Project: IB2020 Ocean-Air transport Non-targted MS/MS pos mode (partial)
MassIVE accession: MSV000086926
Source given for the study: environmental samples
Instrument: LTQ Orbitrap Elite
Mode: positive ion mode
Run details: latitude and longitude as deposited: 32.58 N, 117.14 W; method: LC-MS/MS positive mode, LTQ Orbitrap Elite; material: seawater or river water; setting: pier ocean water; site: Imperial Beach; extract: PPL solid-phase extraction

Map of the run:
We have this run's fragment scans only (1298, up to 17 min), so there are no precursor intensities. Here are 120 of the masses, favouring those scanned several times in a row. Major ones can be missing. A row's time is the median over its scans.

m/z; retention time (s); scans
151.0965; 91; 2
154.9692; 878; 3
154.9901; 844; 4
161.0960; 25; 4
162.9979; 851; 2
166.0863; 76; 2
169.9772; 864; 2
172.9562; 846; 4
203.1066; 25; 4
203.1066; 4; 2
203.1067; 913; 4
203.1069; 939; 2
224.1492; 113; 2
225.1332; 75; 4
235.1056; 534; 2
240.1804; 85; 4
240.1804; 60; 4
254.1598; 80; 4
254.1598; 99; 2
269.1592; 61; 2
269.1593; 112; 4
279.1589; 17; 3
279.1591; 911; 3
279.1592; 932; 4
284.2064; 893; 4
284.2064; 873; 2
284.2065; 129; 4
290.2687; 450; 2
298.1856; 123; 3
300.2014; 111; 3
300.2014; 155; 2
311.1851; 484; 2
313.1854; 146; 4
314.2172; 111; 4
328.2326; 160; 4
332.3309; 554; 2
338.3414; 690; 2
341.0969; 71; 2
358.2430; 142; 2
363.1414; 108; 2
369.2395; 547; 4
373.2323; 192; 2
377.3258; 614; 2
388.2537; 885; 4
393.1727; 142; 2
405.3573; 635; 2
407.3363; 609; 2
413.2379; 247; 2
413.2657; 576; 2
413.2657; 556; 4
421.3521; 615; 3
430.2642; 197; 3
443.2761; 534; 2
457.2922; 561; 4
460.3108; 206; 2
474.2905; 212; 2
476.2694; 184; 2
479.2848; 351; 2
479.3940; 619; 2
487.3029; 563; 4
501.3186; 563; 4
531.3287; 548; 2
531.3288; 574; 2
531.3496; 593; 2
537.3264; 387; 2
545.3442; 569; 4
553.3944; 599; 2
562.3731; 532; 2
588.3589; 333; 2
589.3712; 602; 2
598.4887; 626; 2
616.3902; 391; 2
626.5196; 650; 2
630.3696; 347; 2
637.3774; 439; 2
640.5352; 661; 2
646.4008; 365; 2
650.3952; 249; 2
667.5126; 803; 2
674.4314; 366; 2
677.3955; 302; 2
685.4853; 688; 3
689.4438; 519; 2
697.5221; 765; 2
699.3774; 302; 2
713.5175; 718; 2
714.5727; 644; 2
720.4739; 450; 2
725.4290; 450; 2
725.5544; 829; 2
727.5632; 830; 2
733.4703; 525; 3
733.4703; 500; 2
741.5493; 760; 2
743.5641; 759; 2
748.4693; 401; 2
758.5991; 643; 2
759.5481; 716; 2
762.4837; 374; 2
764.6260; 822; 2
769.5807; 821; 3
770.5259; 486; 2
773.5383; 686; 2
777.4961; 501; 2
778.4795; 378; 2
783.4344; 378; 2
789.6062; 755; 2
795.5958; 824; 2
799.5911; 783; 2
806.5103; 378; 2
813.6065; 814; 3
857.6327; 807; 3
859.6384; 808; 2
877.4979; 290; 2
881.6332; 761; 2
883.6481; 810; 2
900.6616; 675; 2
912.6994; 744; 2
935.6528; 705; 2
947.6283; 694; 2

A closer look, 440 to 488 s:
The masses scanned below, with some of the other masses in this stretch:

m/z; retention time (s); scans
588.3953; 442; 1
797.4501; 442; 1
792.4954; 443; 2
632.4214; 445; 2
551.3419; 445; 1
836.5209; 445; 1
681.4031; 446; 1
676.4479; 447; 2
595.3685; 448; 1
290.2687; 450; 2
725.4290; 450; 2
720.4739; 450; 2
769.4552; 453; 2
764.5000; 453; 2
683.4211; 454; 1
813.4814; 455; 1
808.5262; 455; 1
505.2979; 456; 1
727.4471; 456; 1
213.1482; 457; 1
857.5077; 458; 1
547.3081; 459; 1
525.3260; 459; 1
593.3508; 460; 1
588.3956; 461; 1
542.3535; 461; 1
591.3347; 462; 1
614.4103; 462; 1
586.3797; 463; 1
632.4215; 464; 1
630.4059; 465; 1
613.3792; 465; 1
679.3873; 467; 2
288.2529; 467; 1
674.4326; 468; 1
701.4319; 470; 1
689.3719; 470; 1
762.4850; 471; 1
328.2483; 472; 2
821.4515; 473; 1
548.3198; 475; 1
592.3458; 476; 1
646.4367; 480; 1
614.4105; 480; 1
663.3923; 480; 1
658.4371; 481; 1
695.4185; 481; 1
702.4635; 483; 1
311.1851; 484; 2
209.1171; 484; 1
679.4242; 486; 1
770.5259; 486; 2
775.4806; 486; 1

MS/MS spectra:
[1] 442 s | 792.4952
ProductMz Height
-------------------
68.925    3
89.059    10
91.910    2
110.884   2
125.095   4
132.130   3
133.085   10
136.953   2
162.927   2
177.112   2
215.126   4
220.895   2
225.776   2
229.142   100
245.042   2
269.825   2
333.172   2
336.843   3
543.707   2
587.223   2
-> Likely formula C36H70O17 ([M+NH4]+, ion C36H74NO17+).
Chance of each structure for C36H70O17 [M+NH4]+:
- COC(=O)CCCCCCCC(=O)OCCOCCOCCOCCOCCOCCOCCOCCOCCOCCOCCOCCOCCO (in silico): 13%
- O=C(O)CCCCCCCCC(=O)OCCOCCOCCOCCOCCOCCOCCOCCOCCOCCOCCOCCOCCO (in silico): 3%
- something else: 84%
Peak assignments:
- 229.142 C12H21O4+
- 125.095 C8H13O+
- 89.059 C4H9O2+

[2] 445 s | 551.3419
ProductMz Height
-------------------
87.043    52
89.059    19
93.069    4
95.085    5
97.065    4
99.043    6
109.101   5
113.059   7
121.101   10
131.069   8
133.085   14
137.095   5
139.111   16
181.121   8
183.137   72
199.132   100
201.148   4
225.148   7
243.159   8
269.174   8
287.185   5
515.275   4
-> Tentative formulas, best first: C27H51O11+, score 0.83. If right, neutral C27H50O11, [M+H]+. If C27H51O11+: fragments: 287.185 C15H27O5+, 269.174 C15H25O4+, 243.159 C13H23O4+, 225.148 C13H21O3+, 201.148 C11H21O3+, 199.132 C11H19O3+, 183.137 C11H19O2+, 181.121 C11H17O2+, 139.111 C9H15O+, 137.095 C9H13O+, 131.069 C6H11O3+, 121.101 C9H13+, 113.059 C6H9O2+, 109.101 C8H13+, 99.043 C5H7O2+, 97.065 C6H9O+, 95.085 C7H11+, 89.059 C4H9O2+, 87.043 C4H7O2+.

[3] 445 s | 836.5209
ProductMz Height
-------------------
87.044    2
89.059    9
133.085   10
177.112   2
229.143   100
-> Likely formula C38H74O18 ([M+NH4]+, ion C38H78NO18+).
Chance of each structure for C38H74O18 [M+NH4]+:
- COC(=O)CCCCCCCC(=O)OCCOCCOCCOCCOCCOCCOCCOCCOCCOCCOCCOCCOCCOCCO (in silico): 14%
- O=C(O)CCCCCCCCC(=O)OCCOCCOCCOCCOCCOCCOCCOCCOCCOCCOCCOCCOCCOCCO (in silico): 4%
- something else: 82%
Peak assignments:
- 229.143 C12H21O4+
- 89.059 C4H9O2+

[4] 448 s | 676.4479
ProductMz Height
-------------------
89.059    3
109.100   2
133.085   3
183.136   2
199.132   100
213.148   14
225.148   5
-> Likely formula C31H62O14 ([M+NH4]+, ion C31H66NO14+).
Peak assignments:
- 225.148 C13H21O3+
- 213.148 C12H21O3+
- 199.132 C11H19O3+

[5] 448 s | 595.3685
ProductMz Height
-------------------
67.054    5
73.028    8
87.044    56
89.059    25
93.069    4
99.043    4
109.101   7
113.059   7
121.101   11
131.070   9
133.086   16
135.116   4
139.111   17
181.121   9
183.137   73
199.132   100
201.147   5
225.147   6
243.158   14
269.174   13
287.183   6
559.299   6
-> Tentative formulas, best first: C29H55O12+, score 0.73. If right, neutral C29H54O12, [M+H]+. If C29H55O12+: assigned product ions: 269.174 C15H25O4+, 243.158 C13H23O4+, 225.147 C13H21O3+, 201.147 C11H21O3+, 199.132 C11H19O3+, 183.137 C11H19O2+, 181.121 C11H17O2+, 139.111 C9H15O+, 135.116 C10H15+, 131.070 C6H11O3+, 121.101 C9H13+, 113.059 C6H9O2+, 109.101 C8H13+, 99.043 C5H7O2+, 93.069 C7H9+, 89.059 C4H9O2+, 87.044 C4H7O2+, 73.028 C3H5O2+, 67.054 C5H7+.

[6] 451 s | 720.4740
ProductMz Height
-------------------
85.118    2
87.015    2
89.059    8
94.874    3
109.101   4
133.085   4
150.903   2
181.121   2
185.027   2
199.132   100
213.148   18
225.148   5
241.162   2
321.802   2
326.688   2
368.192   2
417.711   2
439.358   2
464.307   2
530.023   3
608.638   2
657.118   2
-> Best ion formula, uncertain: C33H70NO15+.
Peak assignments:
- 225.148 C13H21O3+
- 213.148 C12H21O3+
- 199.132 C11H19O3+
- 109.101 C8H13+
- 89.059 C4H9O2+

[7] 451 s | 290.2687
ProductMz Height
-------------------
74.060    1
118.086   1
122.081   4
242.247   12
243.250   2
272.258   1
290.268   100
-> Likely formula C16H35NO3 ([M+H]+, ion C16H36NO3+). Likely class: Organonitrogen compounds.
Chance of each structure for C16H35NO3 [M+H]+:
- N,N-bis(2-hydroxyethyl)dodecan-1-amine oxide, CCCCCCCCCCCC[N+]([O-])(CCO)CCO: 46%
- something else: 54%
Peak assignments:
- 290.268 C16H36NO3+ (precursor)
- 272.258 C16H34NO2+
- 242.247 C15H32NO+
- 122.081 C4H12NO3+
- 118.086 C5H12NO2+
- 74.060 C3H8NO+

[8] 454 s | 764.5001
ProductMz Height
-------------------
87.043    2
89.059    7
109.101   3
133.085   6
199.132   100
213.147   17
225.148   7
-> By mass alone: 89.059 C4H9O2+.

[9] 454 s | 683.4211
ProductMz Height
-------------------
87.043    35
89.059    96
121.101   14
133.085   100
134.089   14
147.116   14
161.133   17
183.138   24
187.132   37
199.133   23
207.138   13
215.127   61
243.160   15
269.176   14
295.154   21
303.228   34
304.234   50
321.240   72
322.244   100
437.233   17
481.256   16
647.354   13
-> Best ion formula, uncertain: C33H63O14+.
Peak assignments:
- 321.240 C20H33O3+
- 215.127 C11H19O4+
- 187.132 C10H19O3+
- 147.116 C11H15+
- 121.101 C9H13+
- 89.059 C4H9O2+
- 87.043 C4H7O2+

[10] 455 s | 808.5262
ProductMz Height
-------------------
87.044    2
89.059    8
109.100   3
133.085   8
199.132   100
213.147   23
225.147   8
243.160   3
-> By mass alone: 89.059 C4H9O2+.

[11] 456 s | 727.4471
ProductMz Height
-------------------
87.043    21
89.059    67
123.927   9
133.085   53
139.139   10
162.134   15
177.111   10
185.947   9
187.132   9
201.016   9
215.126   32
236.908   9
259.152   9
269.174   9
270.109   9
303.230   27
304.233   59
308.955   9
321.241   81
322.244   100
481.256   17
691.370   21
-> Best ion formula, uncertain: C35H67O15+.
Chance of each structure for C35H66O15 [M+H]+:
- CCCCCCCCCCOCCOCCOCCOCCOCCOC(COC(COC(CO)OC=CCO)OC=CCO)OC=CCO: 14%
- something else: 86%
Peak assignments:
- 321.241 C20H33O3+
- 303.230 C20H31O2+
- 269.174 C15H25O4+
- 259.152 C13H23O5+
- 215.126 C11H19O4+
- 187.132 C10H19O3+
- 177.111 C8H17O4+
- 89.059 C4H9O2+
- 87.043 C4H7O2+

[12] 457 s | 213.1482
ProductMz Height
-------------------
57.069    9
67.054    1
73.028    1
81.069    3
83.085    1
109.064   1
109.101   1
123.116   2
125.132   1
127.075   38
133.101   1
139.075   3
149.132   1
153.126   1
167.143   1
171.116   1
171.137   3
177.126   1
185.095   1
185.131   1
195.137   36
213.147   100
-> Ion formula C12H21O3+; adduct and structure open.
Peak assignments:
- 213.147 C12H21O3+ (precursor)
- 195.137 C12H19O2+
- 171.137 C10H19O2+
- 139.075 C8H11O2+
- 127.075 C7H11O2+
- 123.116 C9H15+
- 81.069 C6H9+
- 57.069 C4H9+

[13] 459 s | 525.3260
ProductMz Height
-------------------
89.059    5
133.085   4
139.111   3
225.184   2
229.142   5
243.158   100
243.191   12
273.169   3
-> Best ion formula, uncertain: C25H49O11+. Another ion of the same compound would help confirm this.
Peak assignments:
- 243.158 C13H23O4+
- 229.142 C12H21O4+
- 89.059 C4H9O2+

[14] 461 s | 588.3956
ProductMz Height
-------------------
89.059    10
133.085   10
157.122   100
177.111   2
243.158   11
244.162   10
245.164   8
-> [M+NH4]+ of C27H54O12; best candidate, uncertain: CCCCCCC(=O)OCCOCCOCCOCCOCCOCCOCCOCCOCCOCCO.
Chance of each structure for C27H54O12 [M+NH4]+:
- CCCCCCC(=O)OCCOCCOCCOCCOCCOCCOCCOCCOCCOCCO: 50%
- something else: 50%
Peak assignments:
- 243.158 C13H23O4+
- 157.122 C9H17O2+
- 89.059 C4H9O2+

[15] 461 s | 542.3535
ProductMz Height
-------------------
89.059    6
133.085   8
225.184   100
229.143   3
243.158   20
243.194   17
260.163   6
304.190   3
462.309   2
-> Likely formula C25H48O11 ([M+NH4]+, ion C25H52NO11+).
Peak assignments:
- 260.163 C16H22NO2+
- 243.194 C14H27O3+
- 243.158 C13H23O4+
- 225.184 C14H25O2+
- 89.059 C4H9O2+

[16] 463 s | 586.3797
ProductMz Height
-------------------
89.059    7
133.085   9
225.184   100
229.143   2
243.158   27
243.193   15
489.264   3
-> Likely formula C27H52O12 ([M+NH4]+, ion C27H56NO12+).
Peak assignments:
- 243.193 C14H27O3+
- 243.158 C13H23O4+
- 225.184 C14H25O2+
- 89.059 C4H9O2+

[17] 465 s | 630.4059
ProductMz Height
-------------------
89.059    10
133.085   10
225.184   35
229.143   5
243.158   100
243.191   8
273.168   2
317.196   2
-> Likely formula C29H56O13 ([M+NH4]+, ion C29H60NO13+).
Peak assignments:
- 243.158 C13H23O4+
- 229.143 C12H21O4+
- 225.184 C14H25O2+
- 89.059 C4H9O2+

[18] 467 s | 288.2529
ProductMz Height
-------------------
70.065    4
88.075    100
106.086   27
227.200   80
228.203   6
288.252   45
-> [M+H]+ of C16H33NO3; a weak lead is Lauryl diethanolamide, CCCCCCCCCCCC(=O)N(CCO)CCO or something close to it. Likely class: Fatty Acyls.
Peak assignments:
- 288.252 C16H34NO3+ (precursor)
- 227.200 C14H27O2+
- 106.086 C4H12NO2+
- 88.075 C4H10NO+
- 70.065 C4H8N+

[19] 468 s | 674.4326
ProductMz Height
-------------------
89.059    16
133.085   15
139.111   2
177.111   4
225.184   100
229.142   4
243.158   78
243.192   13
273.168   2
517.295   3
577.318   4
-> Likely formula C31H60O14 ([M+NH4]+, ion C31H64NO14+). A better scan would help confirm this.
Peak assignments:
- 243.158 C13H23O4+
- 225.184 C14H25O2+
- 89.059 C4H9O2+

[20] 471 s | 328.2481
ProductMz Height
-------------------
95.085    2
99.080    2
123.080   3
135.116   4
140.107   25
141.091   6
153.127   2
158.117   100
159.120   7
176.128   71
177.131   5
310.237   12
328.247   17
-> [M+H]+ of C18H33NO4; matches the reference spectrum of CC(C)CC1NC(=O)CCCCCCCC(C)OC(=O)CC1O.
Peak assignments:
- 328.247 C18H34NO4+ (precursor)
- 310.237 C18H32NO3+
- 176.128 C8H18NO3+
- 158.117 C8H16NO2+
- 140.107 C8H14NO+
- 135.116 C10H15+
- 123.080 C8H11O+

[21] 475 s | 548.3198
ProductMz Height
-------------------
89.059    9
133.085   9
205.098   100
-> By mass alone: 89.059 C4H9O2+. Tentative formulas, best first: C28H47NNaO8+, score 0.08.

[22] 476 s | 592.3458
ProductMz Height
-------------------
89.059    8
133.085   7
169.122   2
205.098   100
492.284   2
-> Likely formula C30H51NO9 ([M+Na]+, ion C30H51NNaO9+). Another ion of the same compound would help confirm this.
Peak assignments:
- 89.059 C4H9O2+

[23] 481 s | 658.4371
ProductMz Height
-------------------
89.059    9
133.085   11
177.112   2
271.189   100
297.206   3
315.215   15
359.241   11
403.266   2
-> Tentative formulas, best first: C31H64NO13+, score 0.73. If right, neutral C31H60O13, [M+NH4]+. If C31H64NO13+: assigned ions: 359.241 C19H35O6+, 315.215 C17H31O5+, 271.189 C15H27O4+, 89.059 C4H9O2+.

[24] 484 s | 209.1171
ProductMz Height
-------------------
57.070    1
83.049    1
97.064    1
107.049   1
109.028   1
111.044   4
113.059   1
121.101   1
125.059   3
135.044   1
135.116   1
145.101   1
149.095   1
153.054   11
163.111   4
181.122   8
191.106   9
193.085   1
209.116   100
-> Ion formula C12H17O3+; adduct and structure open.
Peak assignments:
- 209.116 C12H17O3+ (precursor)
- 193.085 C11H13O3+
- 191.106 C12H15O2+
- 181.122 C11H17O2+
- 163.111 C11H15O+
- 153.054 C8H9O3+
- 149.095 C10H13O+
- 145.101 C11H13+
- 135.116 C10H15+
- 135.044 C8H7O2+
- 125.059 C7H9O2+
- 121.101 C9H13+
- 113.059 C6H9O2+
- 111.044 C6H7O2+
- 109.028 C6H5O2+
- 107.049 C7H7O+
- 97.064 C6H9O+
- 83.049 C5H7O+
- 57.070 C4H9+

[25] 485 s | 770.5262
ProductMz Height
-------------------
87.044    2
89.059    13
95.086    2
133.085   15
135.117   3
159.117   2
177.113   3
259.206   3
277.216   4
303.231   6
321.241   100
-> Best ion formula, uncertain: C36H77NNaO14+. Another ion of the same compound would help confirm this.
Peak assignments:
- 321.241 C20H33O3+
- 303.231 C20H31O2+
- 89.059 C4H9O2+

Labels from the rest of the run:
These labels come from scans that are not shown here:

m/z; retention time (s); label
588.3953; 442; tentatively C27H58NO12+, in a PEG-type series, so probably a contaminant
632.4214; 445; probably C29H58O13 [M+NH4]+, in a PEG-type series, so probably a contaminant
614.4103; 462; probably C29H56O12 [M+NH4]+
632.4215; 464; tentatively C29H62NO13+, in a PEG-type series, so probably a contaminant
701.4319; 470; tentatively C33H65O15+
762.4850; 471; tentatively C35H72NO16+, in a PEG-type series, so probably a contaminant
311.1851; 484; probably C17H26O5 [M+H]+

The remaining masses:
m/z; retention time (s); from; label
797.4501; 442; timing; probably [M+Na]+ of the molecule that gives 792.4954 (C36H70O17)
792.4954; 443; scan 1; probably C36H70O17 [M+NH4]+
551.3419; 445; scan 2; unknown
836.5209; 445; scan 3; probably C38H74O18 [M+NH4]+
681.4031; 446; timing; probably [M+Na]+ of the molecule that gives 676.4479 (C31H62O14), in a PEG-type series, so probably a contaminant
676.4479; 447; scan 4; probably C31H62O14 [M+NH4]+, in a PEG-type series, so probably a contaminant
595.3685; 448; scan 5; unknown
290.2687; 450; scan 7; probably C16H35NO3 [M+H]+
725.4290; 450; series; probably a PEG-type polymer or detergent, in a series with steps of C2H4O
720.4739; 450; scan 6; tentatively C33H70NO15+, in a PEG-type series, so probably a contaminant
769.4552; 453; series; probably a PEG-type polymer or detergent, in a series with steps of C2H4O
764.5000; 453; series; probably a PEG-type polymer or detergent, in a series with steps of C2H4O
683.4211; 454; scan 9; tentatively C33H63O14+
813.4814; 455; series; probably a PEG-type polymer or detergent, in a series with steps of C2H4O
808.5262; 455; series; probably a PEG-type polymer or detergent, in a series with steps of C2H4O
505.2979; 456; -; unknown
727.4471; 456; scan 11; tentatively C35H67O15+
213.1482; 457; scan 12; C12H21O3+
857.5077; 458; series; probably a PEG-type polymer or detergent, in a series with steps of C2H4O
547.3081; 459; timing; probably [M+Na]+ of the molecule that gives 542.3535 (C25H48O11), in a PEG-type series, so probably a contaminant
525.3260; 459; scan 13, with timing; probably [M+H]+ of the molecule that gives 542.3535 (C25H48O11), in a PEG-type series, so probably a contaminant
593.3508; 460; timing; probably [M+Na]+ of the molecule that gives 588.3956 (tentatively CCCCCCC(=O)OCCOCCOCCOCCOCCOCCOCCOCCOCCOCCO), usually a lab contaminant
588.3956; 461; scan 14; tentatively CCCCCCC(=O)OCCOCCOCCOCCOCCOCCOCCOCCOCCOCCO, C27H54O12 [M+NH4]+, usually a lab contaminant
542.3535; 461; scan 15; probably C25H48O11 [M+NH4]+, in a PEG-type series, so probably a contaminant
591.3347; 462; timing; probably [M+Na]+ of the molecule that gives 586.3797 (C27H52O12), in a PEG-type series, so probably a contaminant
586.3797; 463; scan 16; probably C27H52O12 [M+NH4]+, in a PEG-type series, so probably a contaminant
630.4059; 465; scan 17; probably C29H56O13 [M+NH4]+, in a PEG-type series, so probably a contaminant
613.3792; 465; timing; probably [M+H]+ of the molecule that gives 630.4059 (C29H56O13), in a PEG-type series, so probably a contaminant
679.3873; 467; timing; probably [M+Na]+ of the molecule that gives 674.4326 (C31H60O14), in a PEG-type series, so probably a contaminant
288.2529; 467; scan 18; tentatively Lauryl diethanolamide or an isomer, C16H33NO3 [M+H]+, usually a lab contaminant
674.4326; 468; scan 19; probably C31H60O14 [M+NH4]+, in a PEG-type series, so probably a contaminant
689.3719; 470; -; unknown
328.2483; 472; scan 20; putatively CC(C)CC1NC(=O)CCCCCCCC(C)OC(=O)CC1O, C18H33NO4 [M+H]+
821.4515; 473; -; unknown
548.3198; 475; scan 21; unknown
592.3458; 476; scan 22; probably C30H51NO9 [M+Na]+
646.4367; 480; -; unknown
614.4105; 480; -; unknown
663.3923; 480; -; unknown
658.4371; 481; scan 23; unknown
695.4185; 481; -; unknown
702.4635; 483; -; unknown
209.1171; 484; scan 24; C12H17O3+
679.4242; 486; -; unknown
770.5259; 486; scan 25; tentatively C36H77NNaO14+
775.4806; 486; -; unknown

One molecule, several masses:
- At 443 s, 2 masses probably come from one molecule, C36H70O17: 792.4954 [M+NH4]+ and 797.4501 [M+Na]+.
- At 447 s, 2 masses probably come from one molecule, C31H62O14, in a PEG-type series, so probably a contaminant: 676.4479 [M+NH4]+ and 681.4031 [M+Na]+.
- At 461 s, 2 masses probably come from one molecule, tentatively CCCCCCC(=O)OCCOCCOCCOCCOCCOCCOCCOCCOCCOCCO (C27H54O12), usually a lab contaminant: 588.3956 [M+NH4]+ and 593.3508 [M+Na]+.
- At 461 s, 3 masses probably come from one molecule, C25H48O11, in a PEG-type series, so probably a contaminant: 542.3535 [M+NH4]+, 525.3260 [M+H]+ and 547.3081 [M+Na]+.
- At 463 s, 2 masses probably come from one molecule, C27H52O12, in a PEG-type series, so probably a contaminant: 586.3797 [M+NH4]+ and 591.3347 [M+Na]+.
- At 465 s, 2 masses probably come from one molecule, C29H56O13, in a PEG-type series, so probably a contaminant: 630.4059 [M+NH4]+ and 613.3792 [M+H]+.
- At 468 s, 2 masses probably come from one molecule, C31H60O14, in a PEG-type series, so probably a contaminant: 674.4326 [M+NH4]+ and 679.3873 [M+Na]+.